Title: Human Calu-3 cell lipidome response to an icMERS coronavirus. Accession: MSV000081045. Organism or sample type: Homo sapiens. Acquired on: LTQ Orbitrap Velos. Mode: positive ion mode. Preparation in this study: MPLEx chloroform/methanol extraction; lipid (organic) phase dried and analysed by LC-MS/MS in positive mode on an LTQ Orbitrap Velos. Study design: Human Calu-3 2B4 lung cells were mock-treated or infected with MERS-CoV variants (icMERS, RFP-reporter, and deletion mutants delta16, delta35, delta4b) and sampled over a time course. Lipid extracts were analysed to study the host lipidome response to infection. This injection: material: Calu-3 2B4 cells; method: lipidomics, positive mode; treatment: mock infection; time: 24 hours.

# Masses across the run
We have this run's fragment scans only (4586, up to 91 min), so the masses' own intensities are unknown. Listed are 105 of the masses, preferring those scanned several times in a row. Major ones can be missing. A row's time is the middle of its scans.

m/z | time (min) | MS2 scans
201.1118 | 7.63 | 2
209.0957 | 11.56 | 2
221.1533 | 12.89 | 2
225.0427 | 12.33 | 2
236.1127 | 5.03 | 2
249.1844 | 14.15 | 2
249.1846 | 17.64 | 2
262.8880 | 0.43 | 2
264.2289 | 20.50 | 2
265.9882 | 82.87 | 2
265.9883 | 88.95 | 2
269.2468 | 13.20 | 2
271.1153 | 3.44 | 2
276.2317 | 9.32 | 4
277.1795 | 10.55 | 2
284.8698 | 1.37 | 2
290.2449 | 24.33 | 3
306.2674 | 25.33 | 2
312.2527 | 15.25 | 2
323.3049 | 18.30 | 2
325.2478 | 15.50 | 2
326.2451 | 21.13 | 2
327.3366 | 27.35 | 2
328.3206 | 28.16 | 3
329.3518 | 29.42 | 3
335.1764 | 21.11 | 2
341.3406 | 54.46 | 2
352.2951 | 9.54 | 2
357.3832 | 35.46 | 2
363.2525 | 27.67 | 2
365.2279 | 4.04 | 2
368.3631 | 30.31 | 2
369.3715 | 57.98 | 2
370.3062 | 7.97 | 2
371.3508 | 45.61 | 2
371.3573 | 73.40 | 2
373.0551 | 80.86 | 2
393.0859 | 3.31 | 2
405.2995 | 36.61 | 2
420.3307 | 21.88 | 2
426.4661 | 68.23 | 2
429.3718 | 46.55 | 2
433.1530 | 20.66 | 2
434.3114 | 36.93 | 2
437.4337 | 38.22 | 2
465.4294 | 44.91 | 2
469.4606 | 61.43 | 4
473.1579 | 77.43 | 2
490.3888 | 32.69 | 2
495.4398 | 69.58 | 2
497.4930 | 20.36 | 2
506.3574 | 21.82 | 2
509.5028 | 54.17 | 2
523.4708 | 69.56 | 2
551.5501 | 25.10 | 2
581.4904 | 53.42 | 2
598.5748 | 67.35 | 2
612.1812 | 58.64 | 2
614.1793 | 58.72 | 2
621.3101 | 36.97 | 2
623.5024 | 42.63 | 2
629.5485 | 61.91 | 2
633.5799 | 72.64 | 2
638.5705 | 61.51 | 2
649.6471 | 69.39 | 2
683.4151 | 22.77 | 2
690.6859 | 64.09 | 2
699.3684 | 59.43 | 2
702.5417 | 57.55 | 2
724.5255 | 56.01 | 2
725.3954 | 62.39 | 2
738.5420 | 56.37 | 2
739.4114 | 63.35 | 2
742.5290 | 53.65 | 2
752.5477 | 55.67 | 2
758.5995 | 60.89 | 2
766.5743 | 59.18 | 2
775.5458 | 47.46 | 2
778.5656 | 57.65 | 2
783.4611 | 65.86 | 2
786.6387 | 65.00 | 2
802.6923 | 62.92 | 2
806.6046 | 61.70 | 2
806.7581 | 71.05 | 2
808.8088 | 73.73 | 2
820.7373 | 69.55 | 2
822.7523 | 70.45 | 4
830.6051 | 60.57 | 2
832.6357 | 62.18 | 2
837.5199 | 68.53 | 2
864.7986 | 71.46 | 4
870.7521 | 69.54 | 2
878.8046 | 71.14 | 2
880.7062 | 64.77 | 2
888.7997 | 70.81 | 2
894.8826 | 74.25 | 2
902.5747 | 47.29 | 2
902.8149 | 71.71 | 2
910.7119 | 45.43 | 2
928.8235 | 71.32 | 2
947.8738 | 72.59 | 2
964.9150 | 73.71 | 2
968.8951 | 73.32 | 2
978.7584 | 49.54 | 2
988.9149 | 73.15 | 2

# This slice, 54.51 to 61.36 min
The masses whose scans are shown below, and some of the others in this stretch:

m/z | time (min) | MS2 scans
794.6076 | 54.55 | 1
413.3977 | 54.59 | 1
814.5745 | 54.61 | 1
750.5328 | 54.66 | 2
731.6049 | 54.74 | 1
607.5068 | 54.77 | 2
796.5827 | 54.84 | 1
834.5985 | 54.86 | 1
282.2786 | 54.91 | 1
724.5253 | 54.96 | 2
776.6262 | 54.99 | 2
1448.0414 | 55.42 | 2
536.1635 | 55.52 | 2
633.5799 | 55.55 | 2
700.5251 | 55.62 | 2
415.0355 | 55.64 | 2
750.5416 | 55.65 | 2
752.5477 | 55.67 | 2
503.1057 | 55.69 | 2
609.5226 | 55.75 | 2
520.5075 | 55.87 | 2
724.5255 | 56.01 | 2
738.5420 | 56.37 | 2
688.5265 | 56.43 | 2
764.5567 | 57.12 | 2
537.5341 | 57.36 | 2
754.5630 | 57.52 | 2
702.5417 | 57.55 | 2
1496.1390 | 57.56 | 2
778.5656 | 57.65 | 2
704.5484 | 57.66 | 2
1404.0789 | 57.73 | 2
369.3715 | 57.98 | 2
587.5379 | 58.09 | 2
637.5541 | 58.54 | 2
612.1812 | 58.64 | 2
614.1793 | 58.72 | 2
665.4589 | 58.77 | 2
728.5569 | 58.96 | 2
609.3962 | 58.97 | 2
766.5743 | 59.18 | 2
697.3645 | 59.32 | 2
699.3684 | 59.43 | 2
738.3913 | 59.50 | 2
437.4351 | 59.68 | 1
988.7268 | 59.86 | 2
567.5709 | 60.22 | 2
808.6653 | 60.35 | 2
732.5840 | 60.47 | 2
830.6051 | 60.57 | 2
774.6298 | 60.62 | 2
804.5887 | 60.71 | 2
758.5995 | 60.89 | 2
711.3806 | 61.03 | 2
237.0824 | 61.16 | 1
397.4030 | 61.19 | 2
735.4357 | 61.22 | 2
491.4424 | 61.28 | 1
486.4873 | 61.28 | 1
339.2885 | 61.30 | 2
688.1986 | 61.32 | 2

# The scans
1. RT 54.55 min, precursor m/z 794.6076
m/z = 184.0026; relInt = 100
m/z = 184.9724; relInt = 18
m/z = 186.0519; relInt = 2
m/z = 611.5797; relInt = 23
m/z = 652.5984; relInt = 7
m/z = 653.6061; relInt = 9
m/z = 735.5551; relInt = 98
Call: Tentative composition C46H85NO7P+. A better scan would help confirm this.
Peak assignments:
  735.5551 C43H78NO6P+•

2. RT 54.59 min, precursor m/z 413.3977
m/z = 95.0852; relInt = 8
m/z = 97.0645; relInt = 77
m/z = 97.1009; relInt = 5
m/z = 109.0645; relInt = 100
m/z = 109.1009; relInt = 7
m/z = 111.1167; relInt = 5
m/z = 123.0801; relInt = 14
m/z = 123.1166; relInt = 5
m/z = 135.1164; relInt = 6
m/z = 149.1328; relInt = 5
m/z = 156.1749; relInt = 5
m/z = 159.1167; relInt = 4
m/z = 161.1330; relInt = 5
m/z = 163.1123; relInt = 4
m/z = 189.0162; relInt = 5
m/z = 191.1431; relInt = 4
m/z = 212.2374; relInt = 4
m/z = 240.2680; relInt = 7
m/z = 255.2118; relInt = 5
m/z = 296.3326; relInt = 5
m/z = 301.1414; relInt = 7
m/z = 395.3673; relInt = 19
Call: Likely formula C26H52O3 ([M+H]+, ion C26H53O3+).
Peak assignments:
  95.0852 C7H11+
  97.0645 C6H9O+
  97.1009 C7H13+
  109.0645 C7H9O+
  109.1009 C8H13+
  111.1167 C8H15+
  123.0801 C8H11O+
  123.1166 C9H15+
  135.1164 C10H15+
  149.1328 C11H17+
  161.1330 C12H17+

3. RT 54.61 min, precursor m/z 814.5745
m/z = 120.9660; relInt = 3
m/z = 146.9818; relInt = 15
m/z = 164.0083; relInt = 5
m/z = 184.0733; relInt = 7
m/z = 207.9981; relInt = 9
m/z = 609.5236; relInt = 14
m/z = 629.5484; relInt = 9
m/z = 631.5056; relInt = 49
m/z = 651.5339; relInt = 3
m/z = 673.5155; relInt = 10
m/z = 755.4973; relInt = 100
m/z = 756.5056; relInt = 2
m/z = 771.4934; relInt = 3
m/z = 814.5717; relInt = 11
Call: Likely the lipid PC O-38:6 (C46H82NO7P, [M+Na]+).
Peak assignments:
  146.9818 C2H5NaO4P+
  164.0083 C2H8NNaO4P+
  207.9981 C3H8NNaO6P+
  755.4973 C43H73NaO7P+ loss of C3H9N
  814.5717 C46H82NNaO7P+ precursor

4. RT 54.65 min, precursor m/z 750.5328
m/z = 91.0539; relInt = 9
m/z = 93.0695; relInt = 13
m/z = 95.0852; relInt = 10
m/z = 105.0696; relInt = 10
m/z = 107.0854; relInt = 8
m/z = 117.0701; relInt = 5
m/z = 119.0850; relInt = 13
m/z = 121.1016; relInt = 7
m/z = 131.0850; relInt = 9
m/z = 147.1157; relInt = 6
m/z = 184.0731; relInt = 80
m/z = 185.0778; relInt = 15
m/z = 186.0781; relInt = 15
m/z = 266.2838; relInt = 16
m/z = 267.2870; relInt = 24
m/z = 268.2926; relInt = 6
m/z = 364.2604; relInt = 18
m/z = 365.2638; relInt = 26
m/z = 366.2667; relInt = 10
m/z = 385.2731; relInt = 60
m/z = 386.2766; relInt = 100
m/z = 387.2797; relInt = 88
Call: Small ions: 131.0850 C10H11+, 121.1016 C9H13+, 119.0850 C9H11+, 107.0854 C8H11+, 105.0696 C8H9+, 95.0852 C7H11+, 93.0695 C7H9+, 91.0539 C7H7+. No formula scored well. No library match.

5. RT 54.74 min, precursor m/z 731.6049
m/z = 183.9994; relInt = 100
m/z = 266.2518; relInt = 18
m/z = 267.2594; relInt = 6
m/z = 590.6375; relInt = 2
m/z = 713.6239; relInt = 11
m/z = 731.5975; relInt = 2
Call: Composition C41H84N2O6P+; not identified further. A better scan would help confirm this.

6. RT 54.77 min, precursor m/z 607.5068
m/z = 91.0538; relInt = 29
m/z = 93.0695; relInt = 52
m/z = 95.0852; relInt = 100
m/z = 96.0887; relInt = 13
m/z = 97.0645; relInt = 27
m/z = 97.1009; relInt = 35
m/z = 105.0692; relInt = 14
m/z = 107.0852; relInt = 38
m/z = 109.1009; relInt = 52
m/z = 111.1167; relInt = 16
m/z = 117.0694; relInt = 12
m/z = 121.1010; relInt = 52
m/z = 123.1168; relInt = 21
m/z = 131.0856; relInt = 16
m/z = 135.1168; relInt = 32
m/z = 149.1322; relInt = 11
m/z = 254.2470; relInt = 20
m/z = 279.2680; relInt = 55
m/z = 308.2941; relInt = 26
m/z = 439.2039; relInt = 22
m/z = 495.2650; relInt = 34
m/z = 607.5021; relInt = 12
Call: Tentative composition C41H67O3+.
Peak assignments:
  91.0538 C7H7+
  93.0695 C7H9+
  95.0852 C7H11+
  97.0645 C6H9O+
  97.1009 C7H13+
  105.0692 C8H9+
  107.0852 C8H11+
  109.1009 C8H13+
  111.1167 C8H15+
  117.0694 C9H9+
  121.1010 C9H13+
  123.1168 C9H15+
  131.0856 C10H11+
  135.1168 C10H15+
  149.1322 C11H17+
  279.2680 C19H35O+
  607.5021 C41H67O3+ precursor

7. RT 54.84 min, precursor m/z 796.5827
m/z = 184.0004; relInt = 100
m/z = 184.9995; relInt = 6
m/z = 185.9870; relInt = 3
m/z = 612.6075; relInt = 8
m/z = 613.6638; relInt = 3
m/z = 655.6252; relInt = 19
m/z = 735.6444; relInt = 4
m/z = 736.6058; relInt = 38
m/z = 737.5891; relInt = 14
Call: Tentative composition C45H83NO8P+.
Peak assignments:
  184.0004 C3H7NO6P+
  184.9995 C7H6O4P+
  612.6075 C42H78NO+ loss of C3H5O7P

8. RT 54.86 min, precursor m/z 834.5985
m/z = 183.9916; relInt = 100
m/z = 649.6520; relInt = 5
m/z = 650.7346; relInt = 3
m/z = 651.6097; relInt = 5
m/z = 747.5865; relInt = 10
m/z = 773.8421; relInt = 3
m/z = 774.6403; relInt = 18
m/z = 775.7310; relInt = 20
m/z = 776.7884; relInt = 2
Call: Tentative composition C48H85NO8P+. A better scan would help confirm this.
Peak assignments:
  183.9916 C7H5O4P+•
  651.6097 C45H79O2+ loss of C3H6NO6P

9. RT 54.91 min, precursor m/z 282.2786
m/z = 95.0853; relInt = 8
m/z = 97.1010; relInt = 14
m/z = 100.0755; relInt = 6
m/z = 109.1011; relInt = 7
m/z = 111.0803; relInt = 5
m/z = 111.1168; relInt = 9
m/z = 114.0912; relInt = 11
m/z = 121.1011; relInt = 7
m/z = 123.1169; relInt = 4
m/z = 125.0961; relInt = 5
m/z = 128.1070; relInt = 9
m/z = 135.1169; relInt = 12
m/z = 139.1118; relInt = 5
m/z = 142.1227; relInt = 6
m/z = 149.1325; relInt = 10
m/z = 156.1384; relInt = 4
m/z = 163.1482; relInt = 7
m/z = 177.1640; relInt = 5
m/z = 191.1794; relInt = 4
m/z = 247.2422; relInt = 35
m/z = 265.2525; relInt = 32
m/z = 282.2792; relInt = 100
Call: Tentatively the lipid FA 18:1 amide (C18H35NO, [M+H]+).
Peak assignments:
  95.0853 C7H11+ loss of C11H25NO
  97.1010 C7H13+ loss of C11H23NO
  100.0755 C5H10NO+ loss of C13H26
  109.1011 C8H13+ loss of C10H23NO
  111.0803 C7H11O+ loss of C11H25N
  111.1168 C8H15+ loss of C10H21NO
  114.0912 C6H12NO+ loss of C12H24
  121.1011 C9H13+
  123.1169 C9H15+ loss of C9H21NO
  125.0961 C8H13O+ loss of C10H23N
  128.1070 C7H14NO+ loss of C11H22
  135.1169 C10H15+
  139.1118 C9H15O+ loss of C9H21N
  142.1227 C8H16NO+ loss of C10H20
  149.1325 C11H17+
  156.1384 C9H18NO+ loss of C9H18
  247.2422 C18H31+ loss of H2O + NH3
  265.2525 C18H33O+ loss of NH3
  282.2792 C18H36NO+ precursor

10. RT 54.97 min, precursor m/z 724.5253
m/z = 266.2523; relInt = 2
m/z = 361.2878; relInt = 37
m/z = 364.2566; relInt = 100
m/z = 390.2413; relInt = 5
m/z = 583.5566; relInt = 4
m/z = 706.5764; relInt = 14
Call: Tentative composition C41H75NO7P+. Some main peaks are unassigned, so the spectrum may be mixed.

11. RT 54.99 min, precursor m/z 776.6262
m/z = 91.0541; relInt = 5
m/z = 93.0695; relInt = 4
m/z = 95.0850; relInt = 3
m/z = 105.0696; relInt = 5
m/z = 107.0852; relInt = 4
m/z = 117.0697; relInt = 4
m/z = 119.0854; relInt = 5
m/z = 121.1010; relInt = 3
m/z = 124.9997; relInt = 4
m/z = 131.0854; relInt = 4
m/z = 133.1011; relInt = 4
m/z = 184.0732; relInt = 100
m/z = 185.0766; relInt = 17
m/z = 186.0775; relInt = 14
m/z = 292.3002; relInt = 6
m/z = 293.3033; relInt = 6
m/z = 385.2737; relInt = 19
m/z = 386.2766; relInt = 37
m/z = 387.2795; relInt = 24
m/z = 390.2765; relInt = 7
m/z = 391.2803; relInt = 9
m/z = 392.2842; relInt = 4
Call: Small ions: 119.0854 C9H11+, 91.0541 C7H7+. No formula scored well. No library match.

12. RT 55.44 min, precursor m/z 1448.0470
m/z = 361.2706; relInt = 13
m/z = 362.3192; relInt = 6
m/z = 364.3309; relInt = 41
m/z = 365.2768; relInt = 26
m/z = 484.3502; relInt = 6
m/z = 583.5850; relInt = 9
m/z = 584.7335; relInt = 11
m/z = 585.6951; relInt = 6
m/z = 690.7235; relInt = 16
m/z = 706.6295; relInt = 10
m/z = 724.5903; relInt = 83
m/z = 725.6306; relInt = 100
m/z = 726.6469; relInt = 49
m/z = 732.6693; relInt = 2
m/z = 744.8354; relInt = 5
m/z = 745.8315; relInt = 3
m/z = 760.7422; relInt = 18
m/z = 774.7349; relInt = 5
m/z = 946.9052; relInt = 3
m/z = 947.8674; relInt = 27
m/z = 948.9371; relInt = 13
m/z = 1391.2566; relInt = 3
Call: Tentative composition C82H149N2O14P2+. Another ion of the same compound would help confirm this. Some main peaks are unassigned, so the spectrum may be mixed.

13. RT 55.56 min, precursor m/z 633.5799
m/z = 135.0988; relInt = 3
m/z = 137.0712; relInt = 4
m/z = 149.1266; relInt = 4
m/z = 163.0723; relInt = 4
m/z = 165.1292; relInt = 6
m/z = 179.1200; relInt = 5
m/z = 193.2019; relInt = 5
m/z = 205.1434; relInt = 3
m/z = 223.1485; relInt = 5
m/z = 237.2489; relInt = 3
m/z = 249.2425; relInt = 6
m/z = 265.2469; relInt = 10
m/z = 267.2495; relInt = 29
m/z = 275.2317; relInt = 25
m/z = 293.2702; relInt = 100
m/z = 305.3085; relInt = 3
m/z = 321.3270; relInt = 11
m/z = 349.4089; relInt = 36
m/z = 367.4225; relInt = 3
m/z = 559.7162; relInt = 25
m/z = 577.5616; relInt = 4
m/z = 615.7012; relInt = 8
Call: Tentative composition C41H77O4+. A better scan would help confirm this. Some main peaks are unassigned, so the spectrum may be mixed.

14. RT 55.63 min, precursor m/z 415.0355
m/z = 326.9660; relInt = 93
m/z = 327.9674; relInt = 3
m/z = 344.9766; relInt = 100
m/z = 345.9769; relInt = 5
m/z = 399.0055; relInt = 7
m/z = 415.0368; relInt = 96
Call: Likely inorganic or metal-containing ion.

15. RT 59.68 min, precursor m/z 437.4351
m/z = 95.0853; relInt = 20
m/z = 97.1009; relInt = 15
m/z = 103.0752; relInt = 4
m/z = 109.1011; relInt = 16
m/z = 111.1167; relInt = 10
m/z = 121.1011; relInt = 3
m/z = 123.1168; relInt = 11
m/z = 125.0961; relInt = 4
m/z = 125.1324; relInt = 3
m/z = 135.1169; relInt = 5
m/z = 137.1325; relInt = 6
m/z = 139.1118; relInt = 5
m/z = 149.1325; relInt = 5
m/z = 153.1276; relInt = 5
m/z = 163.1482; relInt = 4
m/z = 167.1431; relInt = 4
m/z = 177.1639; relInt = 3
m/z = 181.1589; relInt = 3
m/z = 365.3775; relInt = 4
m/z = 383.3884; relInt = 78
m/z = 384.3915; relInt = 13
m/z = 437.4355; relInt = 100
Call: Candidate ion formulas, none certain: C29H57O2+, score 0.85. If C29H57O2+: assigned product ions: 383.3884 C25H51O2+, 365.3775 C25H49O+, 181.1589 C12H21O+, 177.1639 C13H21+, 167.1431 C11H19O+, 163.1482 C12H19+, 153.1276 C10H17O+, 149.1325 C11H17+, 139.1118 C9H15O+, 137.1325 C10H17+, 135.1169 C10H15+, 125.1324 C9H17+, 125.0961 C8H13O+, 123.1168 C9H15+, 121.1011 C9H13+, 111.1167 C8H15+, 109.1011 C8H13+, 103.0752 C5H11O2+, 97.1009 C7H13+, 95.0853 C7H11+. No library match.

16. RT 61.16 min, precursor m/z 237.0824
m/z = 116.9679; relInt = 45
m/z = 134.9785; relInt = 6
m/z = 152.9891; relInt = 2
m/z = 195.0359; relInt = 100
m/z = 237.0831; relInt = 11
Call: Likely inorganic or metal-containing ion.

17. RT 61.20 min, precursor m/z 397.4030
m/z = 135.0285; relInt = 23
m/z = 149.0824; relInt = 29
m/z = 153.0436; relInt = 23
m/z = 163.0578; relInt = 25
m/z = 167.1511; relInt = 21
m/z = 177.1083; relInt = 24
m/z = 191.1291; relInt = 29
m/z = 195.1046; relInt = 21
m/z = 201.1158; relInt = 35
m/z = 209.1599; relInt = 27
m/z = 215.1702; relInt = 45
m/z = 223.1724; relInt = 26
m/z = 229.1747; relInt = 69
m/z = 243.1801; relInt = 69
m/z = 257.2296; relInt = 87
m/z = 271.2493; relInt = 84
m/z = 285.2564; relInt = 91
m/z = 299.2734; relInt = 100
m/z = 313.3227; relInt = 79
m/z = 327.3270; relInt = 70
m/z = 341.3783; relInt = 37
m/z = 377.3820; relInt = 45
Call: Likely formula C26H52O2 ([M+H]+, ion C26H53O2+). Some main peaks are unassigned, so the spectrum may be mixed.

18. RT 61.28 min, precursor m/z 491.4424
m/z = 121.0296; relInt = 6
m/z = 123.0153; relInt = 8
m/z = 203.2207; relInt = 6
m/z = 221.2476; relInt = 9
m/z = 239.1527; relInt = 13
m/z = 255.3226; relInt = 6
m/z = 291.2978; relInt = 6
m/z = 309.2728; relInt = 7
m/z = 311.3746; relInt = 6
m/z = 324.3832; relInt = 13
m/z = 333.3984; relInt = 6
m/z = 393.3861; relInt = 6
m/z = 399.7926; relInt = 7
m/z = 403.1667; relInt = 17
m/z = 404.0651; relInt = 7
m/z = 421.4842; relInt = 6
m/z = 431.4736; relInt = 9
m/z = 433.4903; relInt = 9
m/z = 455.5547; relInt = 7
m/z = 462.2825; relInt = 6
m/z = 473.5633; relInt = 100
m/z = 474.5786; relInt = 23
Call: Tentative composition C30H60NaO3+. Another ion of the same compound would help confirm this. Some main peaks are unassigned, so the spectrum may be mixed.

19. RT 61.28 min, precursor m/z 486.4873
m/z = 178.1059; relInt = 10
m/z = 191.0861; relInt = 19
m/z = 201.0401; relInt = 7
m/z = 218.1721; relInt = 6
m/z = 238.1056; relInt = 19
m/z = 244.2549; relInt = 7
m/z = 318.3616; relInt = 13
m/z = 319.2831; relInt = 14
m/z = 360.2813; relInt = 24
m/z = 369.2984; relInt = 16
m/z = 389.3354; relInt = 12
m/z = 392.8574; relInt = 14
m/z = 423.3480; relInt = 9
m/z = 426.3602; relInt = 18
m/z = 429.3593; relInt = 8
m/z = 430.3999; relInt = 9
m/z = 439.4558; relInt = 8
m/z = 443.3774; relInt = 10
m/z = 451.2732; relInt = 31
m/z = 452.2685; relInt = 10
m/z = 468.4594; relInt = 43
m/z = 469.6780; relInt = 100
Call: Tentative composition C30H64NO3+. Some main peaks are unassigned, so the spectrum may be mixed.

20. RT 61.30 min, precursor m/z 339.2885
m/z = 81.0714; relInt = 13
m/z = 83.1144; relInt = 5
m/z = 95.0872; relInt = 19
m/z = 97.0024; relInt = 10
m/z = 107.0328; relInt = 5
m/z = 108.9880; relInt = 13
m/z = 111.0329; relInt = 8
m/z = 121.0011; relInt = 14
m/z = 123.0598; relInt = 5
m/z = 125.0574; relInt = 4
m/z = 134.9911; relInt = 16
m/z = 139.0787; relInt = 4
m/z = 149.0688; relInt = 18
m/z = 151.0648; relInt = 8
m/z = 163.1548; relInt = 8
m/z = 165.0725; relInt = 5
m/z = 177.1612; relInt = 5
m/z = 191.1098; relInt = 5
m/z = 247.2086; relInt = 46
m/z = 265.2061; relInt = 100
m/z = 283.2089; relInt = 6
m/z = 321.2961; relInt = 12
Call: Composition C21H39O3+; not identified further. A better scan would help confirm this. Some main peaks are unassigned, so the spectrum may be mixed.

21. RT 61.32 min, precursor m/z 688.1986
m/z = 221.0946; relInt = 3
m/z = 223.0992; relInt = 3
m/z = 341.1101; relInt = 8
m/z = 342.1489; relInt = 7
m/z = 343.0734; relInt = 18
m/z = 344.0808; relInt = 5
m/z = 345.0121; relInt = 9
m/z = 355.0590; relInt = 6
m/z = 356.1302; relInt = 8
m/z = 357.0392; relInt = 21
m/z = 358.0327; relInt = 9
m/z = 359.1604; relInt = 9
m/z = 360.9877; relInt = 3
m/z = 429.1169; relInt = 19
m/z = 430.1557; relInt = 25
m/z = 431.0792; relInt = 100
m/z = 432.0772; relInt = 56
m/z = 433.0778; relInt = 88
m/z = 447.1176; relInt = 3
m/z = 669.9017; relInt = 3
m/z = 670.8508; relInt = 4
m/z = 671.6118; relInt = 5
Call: Candidate ion formulas, none certain: C34H35NNaO13+, score 0.15. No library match.

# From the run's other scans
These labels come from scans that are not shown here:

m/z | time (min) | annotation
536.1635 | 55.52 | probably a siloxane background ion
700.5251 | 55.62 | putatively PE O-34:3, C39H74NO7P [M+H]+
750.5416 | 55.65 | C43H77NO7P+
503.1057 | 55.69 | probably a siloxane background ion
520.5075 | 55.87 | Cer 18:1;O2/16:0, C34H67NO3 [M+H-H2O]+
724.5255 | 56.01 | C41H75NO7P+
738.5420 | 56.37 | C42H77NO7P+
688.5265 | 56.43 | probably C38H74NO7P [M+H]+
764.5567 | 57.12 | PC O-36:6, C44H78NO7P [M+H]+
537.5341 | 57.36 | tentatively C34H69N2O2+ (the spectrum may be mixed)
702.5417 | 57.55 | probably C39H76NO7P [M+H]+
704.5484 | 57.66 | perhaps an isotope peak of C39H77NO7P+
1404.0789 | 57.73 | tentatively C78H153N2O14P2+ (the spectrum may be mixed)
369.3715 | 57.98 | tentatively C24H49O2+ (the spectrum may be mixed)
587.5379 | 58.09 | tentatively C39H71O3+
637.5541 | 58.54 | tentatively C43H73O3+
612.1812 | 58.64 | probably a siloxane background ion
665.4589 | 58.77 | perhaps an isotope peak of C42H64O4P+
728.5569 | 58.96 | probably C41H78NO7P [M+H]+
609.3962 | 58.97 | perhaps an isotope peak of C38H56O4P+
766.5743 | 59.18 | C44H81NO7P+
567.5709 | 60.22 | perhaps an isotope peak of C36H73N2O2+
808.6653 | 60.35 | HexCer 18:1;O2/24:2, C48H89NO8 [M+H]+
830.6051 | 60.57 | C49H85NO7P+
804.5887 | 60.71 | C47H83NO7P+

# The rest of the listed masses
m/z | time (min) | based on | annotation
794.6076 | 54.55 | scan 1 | tentatively C46H85NO7P+
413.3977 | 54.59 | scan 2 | probably C26H52O3 [M+H]+
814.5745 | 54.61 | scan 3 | likely PC O-38:6, C46H82NO7P [M+Na]+
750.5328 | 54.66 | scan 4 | not assigned
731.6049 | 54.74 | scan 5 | probably C41H84N2O6P+
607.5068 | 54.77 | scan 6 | tentatively C41H67O3+
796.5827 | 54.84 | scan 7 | tentatively C45H83NO8P+
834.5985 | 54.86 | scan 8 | tentatively C48H85NO8P+
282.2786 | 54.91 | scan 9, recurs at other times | tentatively FA 18:1 amide, C18H35NO [M+H]+, usually a lab contaminant (perhaps background, or a peak's tail)
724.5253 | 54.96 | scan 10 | tentatively C41H75NO7P+ (the spectrum may be mixed)
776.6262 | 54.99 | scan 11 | not assigned
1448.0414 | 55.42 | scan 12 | tentatively C82H149N2O14P2+ (the spectrum may be mixed)
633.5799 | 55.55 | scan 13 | tentatively C41H77O4+ (the spectrum may be mixed)
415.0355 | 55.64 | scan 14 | probably an inorganic or metal-containing ion
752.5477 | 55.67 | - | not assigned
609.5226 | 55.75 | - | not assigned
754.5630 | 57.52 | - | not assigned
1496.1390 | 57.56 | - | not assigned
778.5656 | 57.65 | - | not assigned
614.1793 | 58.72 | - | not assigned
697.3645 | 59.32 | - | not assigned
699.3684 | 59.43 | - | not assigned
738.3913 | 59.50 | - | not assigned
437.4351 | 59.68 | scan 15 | not assigned
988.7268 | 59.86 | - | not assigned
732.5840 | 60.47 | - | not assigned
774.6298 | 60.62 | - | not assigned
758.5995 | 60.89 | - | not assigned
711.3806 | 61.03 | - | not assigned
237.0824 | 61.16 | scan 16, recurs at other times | probably an inorganic or metal-containing ion (perhaps background, or a peak's tail)
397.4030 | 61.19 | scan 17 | probably C26H52O2 [M+H]+ (the spectrum may be mixed)
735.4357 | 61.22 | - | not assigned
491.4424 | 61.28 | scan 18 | tentatively C30H60NaO3+ (the spectrum may be mixed)
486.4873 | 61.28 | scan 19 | tentatively C30H64NO3+ (the spectrum may be mixed)
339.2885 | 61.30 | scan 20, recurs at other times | probably C21H39O3+ (the spectrum may be mixed) (perhaps background, or a peak's tail)
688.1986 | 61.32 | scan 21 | not assigned